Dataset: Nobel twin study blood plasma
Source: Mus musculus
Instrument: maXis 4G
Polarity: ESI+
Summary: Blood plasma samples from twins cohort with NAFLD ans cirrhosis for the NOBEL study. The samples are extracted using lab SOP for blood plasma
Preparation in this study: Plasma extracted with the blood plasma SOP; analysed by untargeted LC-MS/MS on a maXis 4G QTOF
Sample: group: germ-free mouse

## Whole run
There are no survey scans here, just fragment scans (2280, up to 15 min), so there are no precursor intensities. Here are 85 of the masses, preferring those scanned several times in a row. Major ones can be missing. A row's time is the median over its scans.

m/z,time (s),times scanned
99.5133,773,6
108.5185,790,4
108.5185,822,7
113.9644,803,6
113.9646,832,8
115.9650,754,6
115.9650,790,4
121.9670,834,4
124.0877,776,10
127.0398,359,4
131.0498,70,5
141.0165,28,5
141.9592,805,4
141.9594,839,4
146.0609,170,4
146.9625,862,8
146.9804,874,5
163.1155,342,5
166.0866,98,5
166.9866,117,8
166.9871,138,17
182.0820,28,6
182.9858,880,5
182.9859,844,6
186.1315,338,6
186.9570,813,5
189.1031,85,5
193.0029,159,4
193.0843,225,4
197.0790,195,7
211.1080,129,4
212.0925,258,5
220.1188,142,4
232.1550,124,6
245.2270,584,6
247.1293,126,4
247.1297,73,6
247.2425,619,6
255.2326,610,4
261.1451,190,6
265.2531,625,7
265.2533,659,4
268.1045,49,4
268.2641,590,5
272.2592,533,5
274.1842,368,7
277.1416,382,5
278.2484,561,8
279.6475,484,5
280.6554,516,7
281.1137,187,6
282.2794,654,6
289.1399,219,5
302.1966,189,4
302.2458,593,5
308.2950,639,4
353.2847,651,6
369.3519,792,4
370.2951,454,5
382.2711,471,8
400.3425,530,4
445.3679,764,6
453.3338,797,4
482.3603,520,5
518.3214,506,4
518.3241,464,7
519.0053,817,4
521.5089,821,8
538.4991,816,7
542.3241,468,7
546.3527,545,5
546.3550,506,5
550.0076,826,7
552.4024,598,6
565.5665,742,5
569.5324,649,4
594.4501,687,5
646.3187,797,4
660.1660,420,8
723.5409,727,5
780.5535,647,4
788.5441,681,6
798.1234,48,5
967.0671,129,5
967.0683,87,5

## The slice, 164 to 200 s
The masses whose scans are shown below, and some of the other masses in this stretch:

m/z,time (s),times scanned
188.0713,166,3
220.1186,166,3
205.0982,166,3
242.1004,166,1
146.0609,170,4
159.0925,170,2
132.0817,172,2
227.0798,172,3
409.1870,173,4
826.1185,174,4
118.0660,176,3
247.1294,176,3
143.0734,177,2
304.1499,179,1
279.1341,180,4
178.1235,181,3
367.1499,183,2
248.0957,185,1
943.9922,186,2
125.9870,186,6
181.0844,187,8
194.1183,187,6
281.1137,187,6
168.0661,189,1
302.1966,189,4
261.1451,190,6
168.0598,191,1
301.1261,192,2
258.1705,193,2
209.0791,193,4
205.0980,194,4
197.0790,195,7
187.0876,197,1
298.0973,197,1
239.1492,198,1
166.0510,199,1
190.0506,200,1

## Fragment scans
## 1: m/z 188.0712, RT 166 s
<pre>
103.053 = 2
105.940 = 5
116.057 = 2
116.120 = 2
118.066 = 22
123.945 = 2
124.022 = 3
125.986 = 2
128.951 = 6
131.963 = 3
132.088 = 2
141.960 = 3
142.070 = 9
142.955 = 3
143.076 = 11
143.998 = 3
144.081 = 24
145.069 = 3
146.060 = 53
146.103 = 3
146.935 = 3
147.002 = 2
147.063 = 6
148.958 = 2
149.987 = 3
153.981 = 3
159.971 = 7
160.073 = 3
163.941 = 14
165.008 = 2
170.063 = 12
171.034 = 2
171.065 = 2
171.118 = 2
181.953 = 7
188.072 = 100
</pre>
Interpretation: Best ion formula, uncertain: C11H10NO2+. (p = 0.84).
Peak formulas, by exact mass:
188.072: precursor
146.060: C9H8NO+
144.081: C10H10N+
118.066: C8H8N+

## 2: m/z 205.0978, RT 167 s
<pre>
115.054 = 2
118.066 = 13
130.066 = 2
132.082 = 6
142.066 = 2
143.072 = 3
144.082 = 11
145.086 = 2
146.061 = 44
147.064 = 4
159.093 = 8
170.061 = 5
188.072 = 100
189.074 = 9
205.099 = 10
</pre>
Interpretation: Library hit: Tryptophan; C11H12N2O2; [M+H]+; NC(Cc1c[nH]c2ccccc12)C(=O)O. Alternative with the same formula: O=C(O)CNCc1c[nH]c2ccccc12. Class: Indoles and derivatives.
Peak formulas, by exact mass:
205.099: precursor
188.072: C11H10NO2+
170.061: C11H8NO+
159.093: C10H11N2+
146.061: C9H8NO+
144.082: C10H10N+
142.066: C10H8N+
132.082: C9H10N+
130.066: C9H8N+
118.066: C8H8N+
115.054: C9H7+

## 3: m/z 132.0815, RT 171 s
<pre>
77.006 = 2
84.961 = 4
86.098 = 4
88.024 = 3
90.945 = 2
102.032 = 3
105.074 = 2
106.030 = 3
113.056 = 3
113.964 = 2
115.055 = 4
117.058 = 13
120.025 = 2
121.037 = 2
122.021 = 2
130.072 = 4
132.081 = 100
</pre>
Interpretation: Mass differences fit NH3 to 115.055. Low-mass fragments fit 115.055 C9H7+. Formula: undetermined. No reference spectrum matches.

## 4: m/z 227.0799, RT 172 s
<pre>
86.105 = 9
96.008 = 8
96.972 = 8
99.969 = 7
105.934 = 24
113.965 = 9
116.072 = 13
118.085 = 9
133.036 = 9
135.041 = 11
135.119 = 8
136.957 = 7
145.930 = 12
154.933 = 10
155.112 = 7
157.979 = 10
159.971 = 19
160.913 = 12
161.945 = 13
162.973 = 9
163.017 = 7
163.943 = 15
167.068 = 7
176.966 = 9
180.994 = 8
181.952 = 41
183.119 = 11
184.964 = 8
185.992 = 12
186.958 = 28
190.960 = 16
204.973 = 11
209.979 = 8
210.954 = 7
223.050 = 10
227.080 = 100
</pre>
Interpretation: Low-mass fragments fit 116.072 C5H10NO2+, 96.008 C4H2NO2+. Formula: undetermined. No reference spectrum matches.

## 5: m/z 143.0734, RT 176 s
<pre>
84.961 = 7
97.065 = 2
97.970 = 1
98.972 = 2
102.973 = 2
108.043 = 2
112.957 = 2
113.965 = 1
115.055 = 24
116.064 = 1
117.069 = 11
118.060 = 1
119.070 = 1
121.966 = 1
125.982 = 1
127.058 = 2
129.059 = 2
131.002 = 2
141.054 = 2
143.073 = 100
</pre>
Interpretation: Low-mass fragments fit 115.055 C9H7+. Formula: undetermined. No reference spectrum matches.

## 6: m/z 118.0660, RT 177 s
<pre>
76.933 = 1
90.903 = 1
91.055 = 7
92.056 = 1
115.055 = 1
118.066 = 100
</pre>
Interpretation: Mass differences fit HCN to 91.055. Low-mass fragments fit 91.055 C7H7+. Formula: undetermined. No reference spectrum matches.

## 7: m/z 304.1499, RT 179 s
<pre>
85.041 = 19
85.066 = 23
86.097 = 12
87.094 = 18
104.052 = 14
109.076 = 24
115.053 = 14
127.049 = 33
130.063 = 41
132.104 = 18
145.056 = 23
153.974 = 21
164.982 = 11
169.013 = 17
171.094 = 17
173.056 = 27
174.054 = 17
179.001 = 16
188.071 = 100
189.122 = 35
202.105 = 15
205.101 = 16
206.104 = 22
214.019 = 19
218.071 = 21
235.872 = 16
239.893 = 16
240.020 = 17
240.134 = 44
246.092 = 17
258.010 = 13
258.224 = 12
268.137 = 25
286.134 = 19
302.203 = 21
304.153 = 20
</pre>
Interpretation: Best ion formula, uncertain: C12H22N3O6+. This scan alone may not settle the call.

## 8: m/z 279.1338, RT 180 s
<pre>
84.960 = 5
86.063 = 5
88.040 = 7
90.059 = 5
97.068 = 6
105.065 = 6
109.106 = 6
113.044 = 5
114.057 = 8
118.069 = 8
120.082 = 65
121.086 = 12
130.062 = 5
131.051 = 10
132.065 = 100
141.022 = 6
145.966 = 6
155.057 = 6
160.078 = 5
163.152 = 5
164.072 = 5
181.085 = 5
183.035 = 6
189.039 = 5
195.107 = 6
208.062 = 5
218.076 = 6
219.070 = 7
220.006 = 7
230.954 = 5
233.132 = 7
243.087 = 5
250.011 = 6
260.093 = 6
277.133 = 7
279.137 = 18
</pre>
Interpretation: Likely NC(Cc1ccccc1)C(=O)N1CC(O)CC1C(=O)O or a close isomer (C14H18N2O4, [M+H]+). (p = 0.70). Likely class: Carboxylic acids and derivatives.
Peak formulas, by exact mass:
208.062: C10H10NO4+
164.072: C9H10NO2+
132.065: C5H10NO3+
120.082: C8H10N+
88.040: C3H6NO2+

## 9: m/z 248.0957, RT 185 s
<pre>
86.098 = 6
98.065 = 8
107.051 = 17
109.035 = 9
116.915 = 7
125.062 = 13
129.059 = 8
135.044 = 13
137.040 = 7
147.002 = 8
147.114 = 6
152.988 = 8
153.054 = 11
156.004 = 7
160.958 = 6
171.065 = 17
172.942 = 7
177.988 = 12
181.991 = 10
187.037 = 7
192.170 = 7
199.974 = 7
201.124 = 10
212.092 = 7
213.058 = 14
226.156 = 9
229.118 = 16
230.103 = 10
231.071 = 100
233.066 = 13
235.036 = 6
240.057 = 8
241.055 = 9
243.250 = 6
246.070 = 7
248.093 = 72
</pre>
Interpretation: Mass differences fit NH3 to 231.071. Formula: undetermined. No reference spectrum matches.

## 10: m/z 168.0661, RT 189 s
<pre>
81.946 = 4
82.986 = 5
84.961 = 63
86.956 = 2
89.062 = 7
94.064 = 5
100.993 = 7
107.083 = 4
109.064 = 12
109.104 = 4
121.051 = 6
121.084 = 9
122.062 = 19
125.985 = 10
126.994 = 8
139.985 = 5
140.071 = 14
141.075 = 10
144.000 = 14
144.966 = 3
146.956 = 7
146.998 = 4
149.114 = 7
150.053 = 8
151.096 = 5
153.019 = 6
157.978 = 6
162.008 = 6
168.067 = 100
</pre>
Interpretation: Mass differences fit CH2O2 to 122.062. Low-mass fragments fit 121.051 C5H5N4+. Formula: undetermined. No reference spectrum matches.

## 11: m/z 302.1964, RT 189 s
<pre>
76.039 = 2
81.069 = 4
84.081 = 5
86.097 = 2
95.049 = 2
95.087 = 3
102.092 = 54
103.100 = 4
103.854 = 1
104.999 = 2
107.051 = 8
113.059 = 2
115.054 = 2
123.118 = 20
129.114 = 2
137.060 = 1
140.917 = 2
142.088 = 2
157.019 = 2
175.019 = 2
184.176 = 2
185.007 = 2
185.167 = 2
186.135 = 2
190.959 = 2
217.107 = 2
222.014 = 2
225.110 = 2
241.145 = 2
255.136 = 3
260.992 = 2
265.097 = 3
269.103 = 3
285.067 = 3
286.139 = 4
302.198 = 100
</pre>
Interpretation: Ion C15H28NO5+, likely [M+H]+ of C15H27NO5; structure open. (p = 0.78).
Chance of each structure for C15H27NO5 [M+H]+:
0.22 CC1(C)CC(OC(=O)CCC(=O)O)CC(C)(C)N1CCO
0.05 CCON1C(C)(C)CC(OC(=O)CCC(=O)O)CC1(C)C
0.73 other
Peak formulas, by exact mass:
302.198: precursor
123.118: C9H15+
102.092: C5H12NO+
95.087: C7H11+
84.081: C5H10N+

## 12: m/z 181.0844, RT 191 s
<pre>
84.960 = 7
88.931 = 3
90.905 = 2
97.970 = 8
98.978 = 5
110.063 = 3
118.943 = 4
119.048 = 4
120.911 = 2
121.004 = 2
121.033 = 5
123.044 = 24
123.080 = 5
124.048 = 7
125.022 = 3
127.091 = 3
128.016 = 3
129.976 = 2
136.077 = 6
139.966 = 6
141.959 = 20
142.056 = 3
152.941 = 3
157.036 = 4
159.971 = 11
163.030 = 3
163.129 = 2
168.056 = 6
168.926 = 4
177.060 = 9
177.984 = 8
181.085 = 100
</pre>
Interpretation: Reads as inorganic or metal-containing ion. This scan alone may not settle the call. (p = 0.72)

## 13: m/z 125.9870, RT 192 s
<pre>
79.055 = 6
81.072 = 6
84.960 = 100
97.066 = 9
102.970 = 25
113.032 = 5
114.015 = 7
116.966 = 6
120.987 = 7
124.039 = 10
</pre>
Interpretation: Reads as inorganic or metal-containing ion. (p = 0.80)

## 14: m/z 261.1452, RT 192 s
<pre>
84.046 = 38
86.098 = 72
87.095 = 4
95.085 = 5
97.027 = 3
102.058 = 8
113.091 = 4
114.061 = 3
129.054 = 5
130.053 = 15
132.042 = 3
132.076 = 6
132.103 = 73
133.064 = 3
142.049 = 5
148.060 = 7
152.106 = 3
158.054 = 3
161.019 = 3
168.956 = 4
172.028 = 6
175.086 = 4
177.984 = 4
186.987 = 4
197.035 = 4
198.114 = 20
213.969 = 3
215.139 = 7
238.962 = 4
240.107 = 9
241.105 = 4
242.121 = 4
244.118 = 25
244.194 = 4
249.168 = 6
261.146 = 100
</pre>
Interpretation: Ion C11H21N2O5+, likely [M+H]+ of C11H20N2O5; structure open. (p = 0.75). Likely class: Carboxylic acids and derivatives. This scan alone may not settle the call.
Chance of each structure for C11H20N2O5 [M+H]+:
0.29 gamma-Glu-Ile, CCC(C)C(NC(=O)CCC(N)C(=O)O)C(=O)O
0.28 gamma-Glutamylleucine, CC(C)CC(NC(=O)CCC(N)C(=O)O)C(=O)O
0.04 Glu-Leu, CC(C)CC(NC(=O)C(N)CCC(=O)O)C(=O)O
0.03 2-[[(4S)-4-amino-4-carboxybutanoyl]amino]hexanoic acid, CCCCC(NC(=O)CCC(N)C(=O)O)C(=O)O
0.36 other
Peak formulas, by exact mass:
261.146: precursor
215.139: C10H19N2O3+
198.114: C10H16NO3+
148.060: C5H10NO4+
132.103: C6H14NO2+
130.053: C8H6N2+•
86.098: C5H12N+

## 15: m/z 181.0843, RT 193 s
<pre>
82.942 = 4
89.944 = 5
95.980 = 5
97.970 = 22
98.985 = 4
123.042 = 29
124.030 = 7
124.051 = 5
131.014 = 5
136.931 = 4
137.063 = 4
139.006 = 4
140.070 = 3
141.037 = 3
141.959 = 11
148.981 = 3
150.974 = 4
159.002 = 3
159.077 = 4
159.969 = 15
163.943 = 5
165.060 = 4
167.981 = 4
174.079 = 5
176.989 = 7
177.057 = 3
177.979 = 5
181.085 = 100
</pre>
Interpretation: Reads as inorganic or metal-containing ion. This scan alone may not settle the call. (p = 0.65)

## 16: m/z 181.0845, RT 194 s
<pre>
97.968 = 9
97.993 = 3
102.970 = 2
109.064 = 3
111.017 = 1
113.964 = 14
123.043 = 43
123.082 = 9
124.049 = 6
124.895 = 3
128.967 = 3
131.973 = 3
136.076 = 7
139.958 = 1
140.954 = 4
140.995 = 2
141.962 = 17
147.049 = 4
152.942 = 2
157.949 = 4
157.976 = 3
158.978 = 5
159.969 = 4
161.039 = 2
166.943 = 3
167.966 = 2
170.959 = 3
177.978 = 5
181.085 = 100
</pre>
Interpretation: Reads as inorganic or metal-containing ion. This scan alone may not settle the call. (p = 0.67)

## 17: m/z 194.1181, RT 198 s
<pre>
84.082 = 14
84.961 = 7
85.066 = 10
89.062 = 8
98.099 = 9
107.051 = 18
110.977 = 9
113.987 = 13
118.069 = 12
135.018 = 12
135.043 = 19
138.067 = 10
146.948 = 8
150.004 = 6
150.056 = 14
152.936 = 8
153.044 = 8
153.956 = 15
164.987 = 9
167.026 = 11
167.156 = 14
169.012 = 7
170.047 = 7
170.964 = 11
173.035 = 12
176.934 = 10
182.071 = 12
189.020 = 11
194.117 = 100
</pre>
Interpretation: Best ion formula, uncertain: C11H16NO2+. This scan alone may not settle the call.

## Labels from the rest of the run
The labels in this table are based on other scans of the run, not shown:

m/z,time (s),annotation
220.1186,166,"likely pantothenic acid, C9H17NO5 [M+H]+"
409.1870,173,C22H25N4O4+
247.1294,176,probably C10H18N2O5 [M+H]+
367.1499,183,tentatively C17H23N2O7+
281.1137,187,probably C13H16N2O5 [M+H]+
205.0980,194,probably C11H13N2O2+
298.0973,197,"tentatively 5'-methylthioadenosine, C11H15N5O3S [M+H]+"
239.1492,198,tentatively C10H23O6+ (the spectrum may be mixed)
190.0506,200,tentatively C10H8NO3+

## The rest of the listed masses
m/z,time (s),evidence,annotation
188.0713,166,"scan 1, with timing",probably [M+H-NH3]+ of the molecule that gives 205.0982 (putatively Tryptophan or an isomer)
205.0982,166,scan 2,"putatively Tryptophan or an isomer, C11H12N2O2 [M+H]+"
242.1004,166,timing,probably [M+Na]+ of the molecule that gives 220.1186 (likely pantothenic acid)
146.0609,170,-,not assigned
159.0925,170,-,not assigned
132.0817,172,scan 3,not assigned
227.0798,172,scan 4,not assigned
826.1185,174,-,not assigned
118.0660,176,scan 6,not assigned
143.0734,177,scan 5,not assigned
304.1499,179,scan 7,tentatively C12H22N3O6+
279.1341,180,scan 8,"likely NC(Cc1ccccc1)C(=O)N1CC(O)CC1C(=O)O or an isomer, C14H18N2O4 [M+H]+"
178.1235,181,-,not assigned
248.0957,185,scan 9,not assigned
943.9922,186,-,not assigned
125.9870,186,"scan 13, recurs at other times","probably an inorganic or metal-containing ion (perhaps background, or a peak's tail)"
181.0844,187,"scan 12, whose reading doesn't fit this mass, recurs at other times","not assigned (perhaps background, or a peak's tail)"
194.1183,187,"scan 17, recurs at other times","tentatively C11H16NO2+ (perhaps background, or a peak's tail)"
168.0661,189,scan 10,not assigned
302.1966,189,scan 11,probably C15H27NO5 [M+H]+
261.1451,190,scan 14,probably C11H20N2O5 [M+H]+
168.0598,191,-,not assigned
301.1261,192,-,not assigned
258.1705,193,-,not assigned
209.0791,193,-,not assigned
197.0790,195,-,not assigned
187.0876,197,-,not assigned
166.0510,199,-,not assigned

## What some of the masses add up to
- At 166 s, 2 masses probably come from one molecule, likely pantothenic acid (C9H17NO5): 220.1186 [M+H]+ and 242.1004 [M+Na]+.
- At 166 s, 2 masses probably come from one molecule, putatively Tryptophan or an isomer (C11H12N2O2): 205.0982 [M+H]+ and 188.0713 [M+H-NH3]+.